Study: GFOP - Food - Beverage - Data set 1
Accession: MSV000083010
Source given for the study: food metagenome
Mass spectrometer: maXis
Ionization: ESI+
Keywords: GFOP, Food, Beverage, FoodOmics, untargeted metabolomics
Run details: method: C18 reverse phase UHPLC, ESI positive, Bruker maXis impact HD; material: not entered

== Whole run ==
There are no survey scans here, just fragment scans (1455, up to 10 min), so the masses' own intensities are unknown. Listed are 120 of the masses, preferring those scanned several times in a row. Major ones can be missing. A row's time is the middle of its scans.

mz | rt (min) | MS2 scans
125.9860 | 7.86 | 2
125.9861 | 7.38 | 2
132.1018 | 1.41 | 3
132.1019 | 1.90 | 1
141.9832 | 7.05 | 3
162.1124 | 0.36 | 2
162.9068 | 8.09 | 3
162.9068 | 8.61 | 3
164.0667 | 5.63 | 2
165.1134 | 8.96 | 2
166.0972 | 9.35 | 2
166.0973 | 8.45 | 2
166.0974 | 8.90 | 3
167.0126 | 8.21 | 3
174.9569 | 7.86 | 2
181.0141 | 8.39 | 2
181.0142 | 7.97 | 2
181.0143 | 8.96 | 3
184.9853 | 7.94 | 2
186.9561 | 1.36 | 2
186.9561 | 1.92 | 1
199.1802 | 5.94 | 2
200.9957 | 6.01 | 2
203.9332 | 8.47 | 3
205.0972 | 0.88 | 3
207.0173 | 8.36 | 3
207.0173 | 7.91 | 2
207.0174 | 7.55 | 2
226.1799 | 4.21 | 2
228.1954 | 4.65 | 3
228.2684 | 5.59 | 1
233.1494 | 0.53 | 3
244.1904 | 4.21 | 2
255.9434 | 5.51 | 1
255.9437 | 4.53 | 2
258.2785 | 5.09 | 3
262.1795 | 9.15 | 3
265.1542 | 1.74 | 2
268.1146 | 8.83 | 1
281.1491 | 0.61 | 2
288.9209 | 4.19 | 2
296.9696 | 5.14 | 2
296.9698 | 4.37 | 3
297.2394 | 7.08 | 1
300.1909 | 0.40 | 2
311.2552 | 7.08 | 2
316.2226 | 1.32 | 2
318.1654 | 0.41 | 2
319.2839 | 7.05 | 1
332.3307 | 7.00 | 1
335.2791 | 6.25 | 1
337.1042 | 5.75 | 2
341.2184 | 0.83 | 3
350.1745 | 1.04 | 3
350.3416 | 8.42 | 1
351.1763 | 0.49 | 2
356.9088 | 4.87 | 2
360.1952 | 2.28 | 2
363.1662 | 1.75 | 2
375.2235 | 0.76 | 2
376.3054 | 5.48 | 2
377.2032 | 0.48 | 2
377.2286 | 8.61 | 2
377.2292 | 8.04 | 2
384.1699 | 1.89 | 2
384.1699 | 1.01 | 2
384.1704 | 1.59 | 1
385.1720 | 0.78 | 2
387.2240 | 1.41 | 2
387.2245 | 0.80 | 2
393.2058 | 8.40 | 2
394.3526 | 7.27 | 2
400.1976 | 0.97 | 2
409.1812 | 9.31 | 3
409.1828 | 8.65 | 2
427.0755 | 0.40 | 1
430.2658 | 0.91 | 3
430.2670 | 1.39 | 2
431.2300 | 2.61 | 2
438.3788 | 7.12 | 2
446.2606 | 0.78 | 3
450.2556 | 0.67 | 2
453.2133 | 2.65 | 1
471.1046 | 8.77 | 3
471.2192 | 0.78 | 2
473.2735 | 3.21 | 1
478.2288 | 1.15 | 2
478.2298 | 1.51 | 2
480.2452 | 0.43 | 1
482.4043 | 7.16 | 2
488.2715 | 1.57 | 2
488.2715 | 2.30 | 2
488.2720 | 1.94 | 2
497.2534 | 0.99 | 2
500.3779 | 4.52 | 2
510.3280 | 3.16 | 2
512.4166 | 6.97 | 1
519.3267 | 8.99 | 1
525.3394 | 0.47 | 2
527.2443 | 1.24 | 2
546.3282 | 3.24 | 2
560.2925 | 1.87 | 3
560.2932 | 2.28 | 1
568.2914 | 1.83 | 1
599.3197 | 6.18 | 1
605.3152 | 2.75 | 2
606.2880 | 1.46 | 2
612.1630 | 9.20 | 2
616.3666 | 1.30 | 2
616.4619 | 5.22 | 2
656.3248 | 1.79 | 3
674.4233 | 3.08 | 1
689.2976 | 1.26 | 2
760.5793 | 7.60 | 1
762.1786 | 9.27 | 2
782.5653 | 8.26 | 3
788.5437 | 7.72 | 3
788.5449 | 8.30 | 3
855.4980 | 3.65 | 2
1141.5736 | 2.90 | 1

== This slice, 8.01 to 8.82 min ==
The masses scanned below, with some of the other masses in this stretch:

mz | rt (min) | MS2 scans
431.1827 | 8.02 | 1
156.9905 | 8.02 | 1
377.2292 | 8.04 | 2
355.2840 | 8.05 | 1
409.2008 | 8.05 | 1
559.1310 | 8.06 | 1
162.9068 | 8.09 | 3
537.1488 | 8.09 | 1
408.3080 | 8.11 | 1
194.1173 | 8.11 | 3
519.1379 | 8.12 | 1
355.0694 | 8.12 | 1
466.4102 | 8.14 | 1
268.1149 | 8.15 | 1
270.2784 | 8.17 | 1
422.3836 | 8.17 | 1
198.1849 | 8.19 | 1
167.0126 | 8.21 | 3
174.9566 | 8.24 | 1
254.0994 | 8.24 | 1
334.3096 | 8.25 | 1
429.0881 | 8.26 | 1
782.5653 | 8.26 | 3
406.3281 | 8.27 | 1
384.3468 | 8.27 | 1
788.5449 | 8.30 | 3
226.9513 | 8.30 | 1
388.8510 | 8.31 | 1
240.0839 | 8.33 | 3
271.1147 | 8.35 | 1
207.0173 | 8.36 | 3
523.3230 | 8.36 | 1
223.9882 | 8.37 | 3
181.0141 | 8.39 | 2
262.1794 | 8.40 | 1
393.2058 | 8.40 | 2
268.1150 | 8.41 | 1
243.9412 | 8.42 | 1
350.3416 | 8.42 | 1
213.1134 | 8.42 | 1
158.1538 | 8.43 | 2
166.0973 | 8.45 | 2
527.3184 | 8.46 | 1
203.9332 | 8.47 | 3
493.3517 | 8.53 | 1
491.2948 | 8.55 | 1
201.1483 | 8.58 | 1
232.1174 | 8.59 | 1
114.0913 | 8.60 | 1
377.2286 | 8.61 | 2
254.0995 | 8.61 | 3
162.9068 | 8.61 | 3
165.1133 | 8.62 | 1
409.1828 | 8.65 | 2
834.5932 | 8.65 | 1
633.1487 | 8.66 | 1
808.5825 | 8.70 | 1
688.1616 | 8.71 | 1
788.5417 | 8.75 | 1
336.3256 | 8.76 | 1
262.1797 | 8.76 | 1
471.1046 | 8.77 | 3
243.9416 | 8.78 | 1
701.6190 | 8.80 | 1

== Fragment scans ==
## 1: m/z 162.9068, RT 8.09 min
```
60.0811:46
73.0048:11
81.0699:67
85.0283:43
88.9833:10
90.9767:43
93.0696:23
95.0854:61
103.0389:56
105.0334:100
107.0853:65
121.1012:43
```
No confident formula. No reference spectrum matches.

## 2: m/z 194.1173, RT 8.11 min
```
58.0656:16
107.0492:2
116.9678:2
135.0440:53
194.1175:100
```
Tentatively (4-carboxyphenyl)methyl-trimethylazanium, C[N+](C)(C)Cc1ccc(C(=O)O)cc1 (C11H16NO2, [M]+).
Annotated peaks: 194.1175 = C11H16NO2+ (precursor); 135.0440 = C8H7O2+ (loss of C3H9N); 107.0492 = C7H7O+ (loss of C4H9NO); 58.0656 = C3H8N+ (loss of C8H8O2)
Structure candidates for C11H16NO2 [M]+, most likely first: (4-carboxyphenyl)methyl-trimethylazanium, C[N+](C)(C)Cc1ccc(C(=O)O)cc1 0.58; (3-carboxyphenyl)methyl-trimethylazanium, C[N+](C)(C)Cc1cccc(C(=O)O)c1 0.06; none of these 0.36

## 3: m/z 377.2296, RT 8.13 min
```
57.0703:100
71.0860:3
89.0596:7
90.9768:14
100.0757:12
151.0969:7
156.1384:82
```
Low-mass fragments fit 156.1384 C9H18NO+, 100.0757 C5H10NO+, 89.0596 C4H9O2+, 57.0703 C4H9+. No confident formula. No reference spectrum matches.

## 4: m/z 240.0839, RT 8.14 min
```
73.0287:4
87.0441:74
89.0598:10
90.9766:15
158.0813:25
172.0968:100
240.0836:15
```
Tentative composition C9H15NNaO5+. Another ion of the same compound would help confirm this.
Annotated peaks: 240.0836 = C9H15NNaO5+ (precursor); 172.0968 = C8H14NO3+ (loss of CHNaO2); 158.0813 = C7H12NO3+ (loss of C2H3NaO2); 89.0598 = C4H9O2+ (loss of C5H6NNaO3); 87.0441 = C4H7O2+ (loss of C5H8NNaO3); 73.0287 = C3H5O2+ (loss of C6H10NNaO3)

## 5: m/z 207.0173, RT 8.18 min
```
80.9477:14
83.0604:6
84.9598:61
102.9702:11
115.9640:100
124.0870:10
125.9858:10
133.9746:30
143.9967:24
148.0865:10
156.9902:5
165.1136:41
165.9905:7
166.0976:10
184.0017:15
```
Likely inorganic or metal-containing ion. A better scan would help confirm this.

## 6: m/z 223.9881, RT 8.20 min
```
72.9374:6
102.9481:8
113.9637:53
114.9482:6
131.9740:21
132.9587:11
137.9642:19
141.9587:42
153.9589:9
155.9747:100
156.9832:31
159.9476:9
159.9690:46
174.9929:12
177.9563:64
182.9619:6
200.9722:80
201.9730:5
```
Likely inorganic or metal-containing ion.

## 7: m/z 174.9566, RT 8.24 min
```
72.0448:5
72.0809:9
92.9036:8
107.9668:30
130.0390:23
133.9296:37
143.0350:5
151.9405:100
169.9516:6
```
Likely inorganic or metal-containing ion.

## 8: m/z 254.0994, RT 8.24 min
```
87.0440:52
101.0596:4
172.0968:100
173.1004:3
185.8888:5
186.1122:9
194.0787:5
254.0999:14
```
Tentatively 2-[acetyl(2-acetyloxyethyl)amino]ethyl acetate, CC(=O)OCCN(CCOC(C)=O)C(C)=O (C10H17NO5, [M+Na]+). Class: Carboxylic acids and derivatives.
Annotated peaks: 254.0999 = C10H17NNaO5+ (precursor); 194.0787 = C8H13NNaO3+ (loss of C2H4O2); 186.1122 = C9H16NO3+ (loss of CHNaO2); 172.0968 = C8H14NO3+ (loss of C2H3NaO2); 87.0440 = C4H7O2+ (loss of C6H10NNaO3)
Structure candidates for C10H17NO5 [M+Na]+, most likely first: 2-[acetyl(2-acetyloxyethyl)amino]ethyl acetate, CC(=O)OCCN(CCOC(C)=O)C(C)=O 0.65; none of these 0.35

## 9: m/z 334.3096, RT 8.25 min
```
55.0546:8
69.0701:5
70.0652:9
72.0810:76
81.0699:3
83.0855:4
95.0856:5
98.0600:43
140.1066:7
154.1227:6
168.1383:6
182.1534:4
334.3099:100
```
Ion formula C22H40NO+; adduct and structure open.
Annotated peaks: 334.3099 = C22H40NO+ (precursor); 182.1534 = C11H20NO+ (loss of C11H20); 168.1383 = C10H18NO+ (loss of C12H22); 154.1227 = C9H16NO+ (loss of C13H24); 140.1066 = C8H14NO+ (loss of C14H26); 98.0600 = C5H8NO+; 95.0856 = C7H11+; 83.0855 = C6H11+; 72.0810 = C4H10N+; 70.0652 = C4H8N+; 69.0701 = C5H9+; 55.0546 = C4H7+

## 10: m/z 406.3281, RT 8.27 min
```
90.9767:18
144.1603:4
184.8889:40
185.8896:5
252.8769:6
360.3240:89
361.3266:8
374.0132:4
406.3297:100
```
Likely formula C23H45NO3 ([M+Na]+, ion C23H45NNaO3+). Another ion of the same compound would help confirm this.
Annotated peaks: 406.3297 = C23H45NNaO3+ (precursor); 360.3240 = C22H43NNaO+ (loss of CH2O2)

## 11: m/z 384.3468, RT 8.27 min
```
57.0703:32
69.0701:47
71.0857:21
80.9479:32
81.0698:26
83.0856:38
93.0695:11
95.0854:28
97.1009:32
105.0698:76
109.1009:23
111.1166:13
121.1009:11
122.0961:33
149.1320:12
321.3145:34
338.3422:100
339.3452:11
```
Appears at about the same time as scan 10, and the two masses fit one molecule, C23H45NO3, as [M+Na]+ there and [M+H]+ here. The ion is then C23H46NO3+.
Annotated peaks: 338.3422 = C22H44NO+ (loss of CH2O2); 321.3145 = C22H41O+ (loss of CH5NO2); 149.1320 = C11H17+; 122.0961 = C8H12N+; 121.1009 = C9H13+; 111.1166 = C8H15+; 109.1009 = C8H13+; 105.0698 = C8H9+; 97.1009 = C7H13+; 95.0854 = C7H11+; 93.0695 = C7H9+; 83.0856 = C6H11+; 81.0698 = C6H9+; 71.0857 = C5H11+; 69.0701 = C5H9+; 57.0703 = C4H9+
Structure candidates for C23H45NO3 [M+H]+, most likely first: 23-amino-23-oxotricosanoic acid, NC(=O)CCCCCCCCCCCCCCCCCCCCCC(=O)O 0.23; none of these 0.77

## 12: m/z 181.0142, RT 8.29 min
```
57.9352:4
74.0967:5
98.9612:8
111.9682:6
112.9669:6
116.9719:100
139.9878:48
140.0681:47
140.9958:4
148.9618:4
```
Likely inorganic or metal-containing ion.

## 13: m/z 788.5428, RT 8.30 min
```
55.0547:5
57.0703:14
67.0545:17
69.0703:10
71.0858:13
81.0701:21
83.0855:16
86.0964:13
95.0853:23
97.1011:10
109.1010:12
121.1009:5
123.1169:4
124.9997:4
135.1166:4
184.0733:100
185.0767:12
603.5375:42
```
phosphatidylserine; PS 36:2; C42H78NO10P; [M+H]+.
Annotated peaks: 121.1009 = C9H13+; 109.1010 = C8H13+; 97.1011 = C7H13+; 95.0853 = C7H11+; 83.0855 = C6H11+; 81.0701 = C6H9+; 71.0858 = C5H11+; 69.0703 = C5H9+; 67.0545 = C5H7+; 57.0703 = C4H9+; 55.0547 = C4H7+

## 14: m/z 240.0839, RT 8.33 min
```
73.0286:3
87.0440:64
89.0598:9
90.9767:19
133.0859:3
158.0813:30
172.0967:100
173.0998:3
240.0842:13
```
Tentative composition C9H15NNaO5+. Another ion of the same compound would help confirm this.
Annotated peaks: 240.0842 = C9H15NNaO5+ (precursor); 172.0967 = C8H14NO3+ (loss of CHNaO2); 158.0813 = C7H12NO3+ (loss of C2H3NaO2); 89.0598 = C4H9O2+ (loss of C5H6NNaO3); 87.0440 = C4H7O2+ (loss of C5H8NNaO3)

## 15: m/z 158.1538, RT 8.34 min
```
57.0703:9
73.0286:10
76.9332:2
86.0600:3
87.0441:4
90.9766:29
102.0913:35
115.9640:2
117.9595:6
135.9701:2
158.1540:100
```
Tentative composition C9H20NO+.

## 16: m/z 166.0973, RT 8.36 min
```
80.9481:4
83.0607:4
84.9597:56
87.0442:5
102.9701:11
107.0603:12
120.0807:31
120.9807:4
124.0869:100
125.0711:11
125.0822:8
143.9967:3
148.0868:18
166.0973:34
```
Likely formula C8H11N3O ([M+H]+, ion C8H12N3O+).
Annotated peaks: 166.0973 = C8H12N3O+ (precursor); 148.0868 = C8H10N3+ (loss of H2O); 125.0711 = C6H9N2O+ (loss of C2H3N); 124.0869 = C6H10N3+ (loss of C2H2O); 107.0603 = C6H7N2+ (loss of C2H5NO)

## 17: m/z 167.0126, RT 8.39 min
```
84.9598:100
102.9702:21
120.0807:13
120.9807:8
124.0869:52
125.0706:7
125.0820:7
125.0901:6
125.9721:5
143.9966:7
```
Probably not a sample metabolite as such: calcium adduct ion, CaC5H7N2O2+.

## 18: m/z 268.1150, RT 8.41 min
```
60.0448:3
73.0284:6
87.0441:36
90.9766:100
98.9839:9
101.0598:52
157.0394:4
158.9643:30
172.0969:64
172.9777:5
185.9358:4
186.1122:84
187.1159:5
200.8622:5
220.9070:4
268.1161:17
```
Low-mass fragments fit 172.0969 C8H14NO3+, 101.0598 C5H9O2+, 87.0441 C4H7O2+, 73.0284 C3H5O2+. No confident formula. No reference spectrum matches.

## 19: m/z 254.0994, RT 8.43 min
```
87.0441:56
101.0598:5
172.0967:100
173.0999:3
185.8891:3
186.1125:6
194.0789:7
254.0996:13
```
Tentatively 2-[acetyl(2-acetyloxyethyl)amino]ethyl acetate, CC(=O)OCCN(CCOC(C)=O)C(C)=O (C10H17NO5, [M+Na]+). Class: Carboxylic acids and derivatives.
Annotated peaks: 254.0996 = C10H17NNaO5+ (precursor); 194.0789 = C8H13NNaO3+ (loss of C2H4O2); 186.1125 = C9H16NO3+ (loss of CHNaO2); 172.0967 = C8H14NO3+ (loss of C2H3NaO2); 101.0598 = C5H9O2+ (loss of C5H8NNaO3); 87.0441 = C4H7O2+ (loss of C6H10NNaO3)
Structure candidates for C10H17NO5 [M+Na]+, most likely first: 2-[acetyl(2-acetyloxyethyl)amino]ethyl acetate, CC(=O)OCCN(CCOC(C)=O)C(C)=O 0.65; none of these 0.35

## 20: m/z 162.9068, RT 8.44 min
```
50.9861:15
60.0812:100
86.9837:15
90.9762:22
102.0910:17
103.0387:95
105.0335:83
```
No confident formula. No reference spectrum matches.

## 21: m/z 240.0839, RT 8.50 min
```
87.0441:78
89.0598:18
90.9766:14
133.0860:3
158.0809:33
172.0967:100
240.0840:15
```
Ion formula C9H15NNaO5+; adduct and structure open. Another ion of the same compound would help confirm this.
Annotated peaks: 240.0840 = C9H15NNaO5+ (precursor); 172.0967 = C8H14NO3+ (loss of CHNaO2); 158.0809 = C7H12NO3+ (loss of C2H3NaO2); 89.0598 = C4H9O2+ (loss of C5H6NNaO3); 87.0441 = C4H7O2+ (loss of C5H8NNaO3)

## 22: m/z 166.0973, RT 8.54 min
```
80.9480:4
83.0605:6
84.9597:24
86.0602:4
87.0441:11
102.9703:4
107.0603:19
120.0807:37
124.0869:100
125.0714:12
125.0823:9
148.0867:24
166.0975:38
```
Ion formula C8H12N3O+; adduct and structure open.
Annotated peaks: 166.0975 = C8H12N3O+ (precursor); 148.0867 = C8H10N3+ (loss of H2O); 125.0714 = C6H9N2O+ (loss of C2H3N); 124.0869 = C6H10N3+ (loss of C2H2O); 107.0603 = C6H7N2+ (loss of C2H5NO); 83.0605 = C4H7N2+ (loss of C4H5NO)

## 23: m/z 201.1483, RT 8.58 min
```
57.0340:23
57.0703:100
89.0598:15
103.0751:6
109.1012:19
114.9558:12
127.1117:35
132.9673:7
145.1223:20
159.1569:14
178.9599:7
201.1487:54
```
Ion formula C11H21O3+; adduct and structure open.
Annotated peaks: 201.1487 = C11H21O3+ (precursor); 145.1223 = C8H17O2+ (loss of C3H4O); 127.1117 = C8H15O+ (loss of C3H6O2); 109.1012 = C8H13+ (loss of C3H8O3); 103.0751 = C5H11O2+ (loss of C6H10O); 57.0703 = C4H9+ (loss of C7H12O3); 57.0340 = C3H5O+ (loss of C8H16O2)

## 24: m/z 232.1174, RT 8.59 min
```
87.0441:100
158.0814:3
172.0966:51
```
Likely formula C10H17NO5 ([M+H]+, ion C10H18NO5+). Class: Carboxylic acids and derivatives.
Annotated peaks: 172.0966 = C8H14NO3+ (loss of C2H4O2); 87.0441 = C4H7O2+ (loss of C6H11NO3)
Structure candidates for C10H17NO5 [M+H]+, most likely first: 2-[acetyl(2-acetyloxyethyl)amino]ethyl acetate, CC(=O)OCCN(CCOC(C)=O)C(C)=O 0.42; none of these 0.58

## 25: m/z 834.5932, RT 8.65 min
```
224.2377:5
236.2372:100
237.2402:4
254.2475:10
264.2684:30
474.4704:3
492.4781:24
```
Likely formula C44H83NO13 ([M+H]+, ion C44H84NO13+). Class: Sphingolipids.
Annotated peaks: 492.4781 = C32H62NO2+; 264.2684 = C18H34N+; 254.2475 = C16H32NO+; 236.2372 = C16H30N+; 224.2377 = C15H30N+

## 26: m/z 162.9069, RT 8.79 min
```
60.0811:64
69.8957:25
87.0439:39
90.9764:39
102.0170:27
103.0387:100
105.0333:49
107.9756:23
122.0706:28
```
No confident formula. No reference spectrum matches.

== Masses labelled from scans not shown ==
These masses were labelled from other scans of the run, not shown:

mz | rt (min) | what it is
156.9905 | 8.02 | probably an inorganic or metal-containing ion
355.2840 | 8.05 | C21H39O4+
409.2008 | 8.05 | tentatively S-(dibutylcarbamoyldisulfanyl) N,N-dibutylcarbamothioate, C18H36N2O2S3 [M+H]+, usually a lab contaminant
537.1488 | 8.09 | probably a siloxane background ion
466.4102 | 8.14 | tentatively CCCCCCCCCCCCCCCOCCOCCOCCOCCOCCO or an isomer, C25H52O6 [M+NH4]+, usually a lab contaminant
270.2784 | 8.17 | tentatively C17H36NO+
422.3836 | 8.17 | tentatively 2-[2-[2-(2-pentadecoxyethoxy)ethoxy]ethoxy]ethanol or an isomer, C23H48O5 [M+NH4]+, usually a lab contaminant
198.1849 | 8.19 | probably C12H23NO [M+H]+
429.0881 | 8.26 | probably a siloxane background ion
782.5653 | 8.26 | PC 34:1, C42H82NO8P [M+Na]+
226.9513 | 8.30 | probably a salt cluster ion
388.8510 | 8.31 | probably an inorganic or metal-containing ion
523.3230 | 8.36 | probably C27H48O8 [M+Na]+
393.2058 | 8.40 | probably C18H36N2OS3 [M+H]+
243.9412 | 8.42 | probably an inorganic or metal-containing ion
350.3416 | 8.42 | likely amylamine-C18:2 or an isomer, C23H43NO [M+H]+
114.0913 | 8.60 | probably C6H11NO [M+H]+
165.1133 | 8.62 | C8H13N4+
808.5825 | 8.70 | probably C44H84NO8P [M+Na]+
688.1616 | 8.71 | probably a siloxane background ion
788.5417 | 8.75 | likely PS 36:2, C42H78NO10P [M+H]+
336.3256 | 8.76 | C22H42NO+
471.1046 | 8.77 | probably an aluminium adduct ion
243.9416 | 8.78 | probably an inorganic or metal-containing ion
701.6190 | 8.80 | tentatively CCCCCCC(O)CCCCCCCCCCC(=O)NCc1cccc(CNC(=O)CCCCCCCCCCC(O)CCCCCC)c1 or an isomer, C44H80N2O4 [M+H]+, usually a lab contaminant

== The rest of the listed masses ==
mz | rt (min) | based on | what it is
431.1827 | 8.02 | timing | probably [M+Na]+ of the molecule that gives 409.2008 (C18H36N2O2S3), usually a lab contaminant
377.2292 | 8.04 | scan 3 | unassigned
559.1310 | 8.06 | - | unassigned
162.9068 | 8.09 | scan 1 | unassigned
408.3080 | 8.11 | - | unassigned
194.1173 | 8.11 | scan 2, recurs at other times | tentatively (4-carboxyphenyl)methyl-trimethylazanium, C11H16NO2 [M]+, usually a lab contaminant (perhaps background, or a peak's tail)
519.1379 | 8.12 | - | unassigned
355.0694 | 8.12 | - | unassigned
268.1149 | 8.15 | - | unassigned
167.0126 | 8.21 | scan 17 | probably a calcium adduct ion
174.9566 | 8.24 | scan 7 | probably an inorganic or metal-containing ion
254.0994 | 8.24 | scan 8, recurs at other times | tentatively 2-[acetyl(2-acetyloxyethyl)amino]ethyl acetate, C10H17NO5 [M+Na]+, usually a lab contaminant (perhaps background, or a peak's tail)
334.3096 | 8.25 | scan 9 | C22H40NO+
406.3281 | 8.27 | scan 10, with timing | probably [M+Na]+ of the molecule that gives 384.3468 (C23H45NO3)
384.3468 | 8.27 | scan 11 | probably C23H45NO3 [M+H]+
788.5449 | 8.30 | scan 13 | PS 36:2, C42H78NO10P [M+H]+
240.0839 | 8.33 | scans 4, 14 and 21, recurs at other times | tentatively C9H15NNaO5+ (perhaps background, or a peak's tail)
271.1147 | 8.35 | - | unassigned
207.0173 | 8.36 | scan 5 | probably an inorganic or metal-containing ion
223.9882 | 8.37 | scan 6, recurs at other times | probably an inorganic or metal-containing ion (perhaps background, or a peak's tail)
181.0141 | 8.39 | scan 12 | probably an inorganic or metal-containing ion
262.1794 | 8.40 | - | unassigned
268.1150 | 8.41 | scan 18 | unassigned
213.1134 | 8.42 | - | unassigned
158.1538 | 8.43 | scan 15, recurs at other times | tentatively C9H20NO+ (perhaps background, or a peak's tail)
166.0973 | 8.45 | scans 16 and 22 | probably C8H11N3O [M+H]+
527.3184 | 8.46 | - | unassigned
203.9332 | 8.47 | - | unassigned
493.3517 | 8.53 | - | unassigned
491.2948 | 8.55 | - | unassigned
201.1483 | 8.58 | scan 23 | C11H21O3+
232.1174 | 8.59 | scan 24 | probably C10H17NO5 [M+H]+
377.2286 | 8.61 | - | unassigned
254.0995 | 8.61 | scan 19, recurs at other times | tentatively 2-[acetyl(2-acetyloxyethyl)amino]ethyl acetate, C10H17NO5 [M+Na]+, usually a lab contaminant (perhaps background, or a peak's tail)
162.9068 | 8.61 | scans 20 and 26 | unassigned
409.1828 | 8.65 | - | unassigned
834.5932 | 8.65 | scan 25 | probably C44H83NO13 [M+H]+
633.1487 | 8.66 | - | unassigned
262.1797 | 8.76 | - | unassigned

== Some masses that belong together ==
- At 8.05 min, 2 masses probably come from one molecule, tentatively S-(dibutylcarbamoyldisulfanyl) N,N-dibutylcarbamothioate (C18H36N2O2S3), usually a lab contaminant: 409.2008 [M+H]+ and 431.1827 [M+Na]+.
- At 8.27 min, 2 masses probably come from one molecule, C23H45NO3: 384.3468 [M+H]+ and 406.3281 [M+Na]+.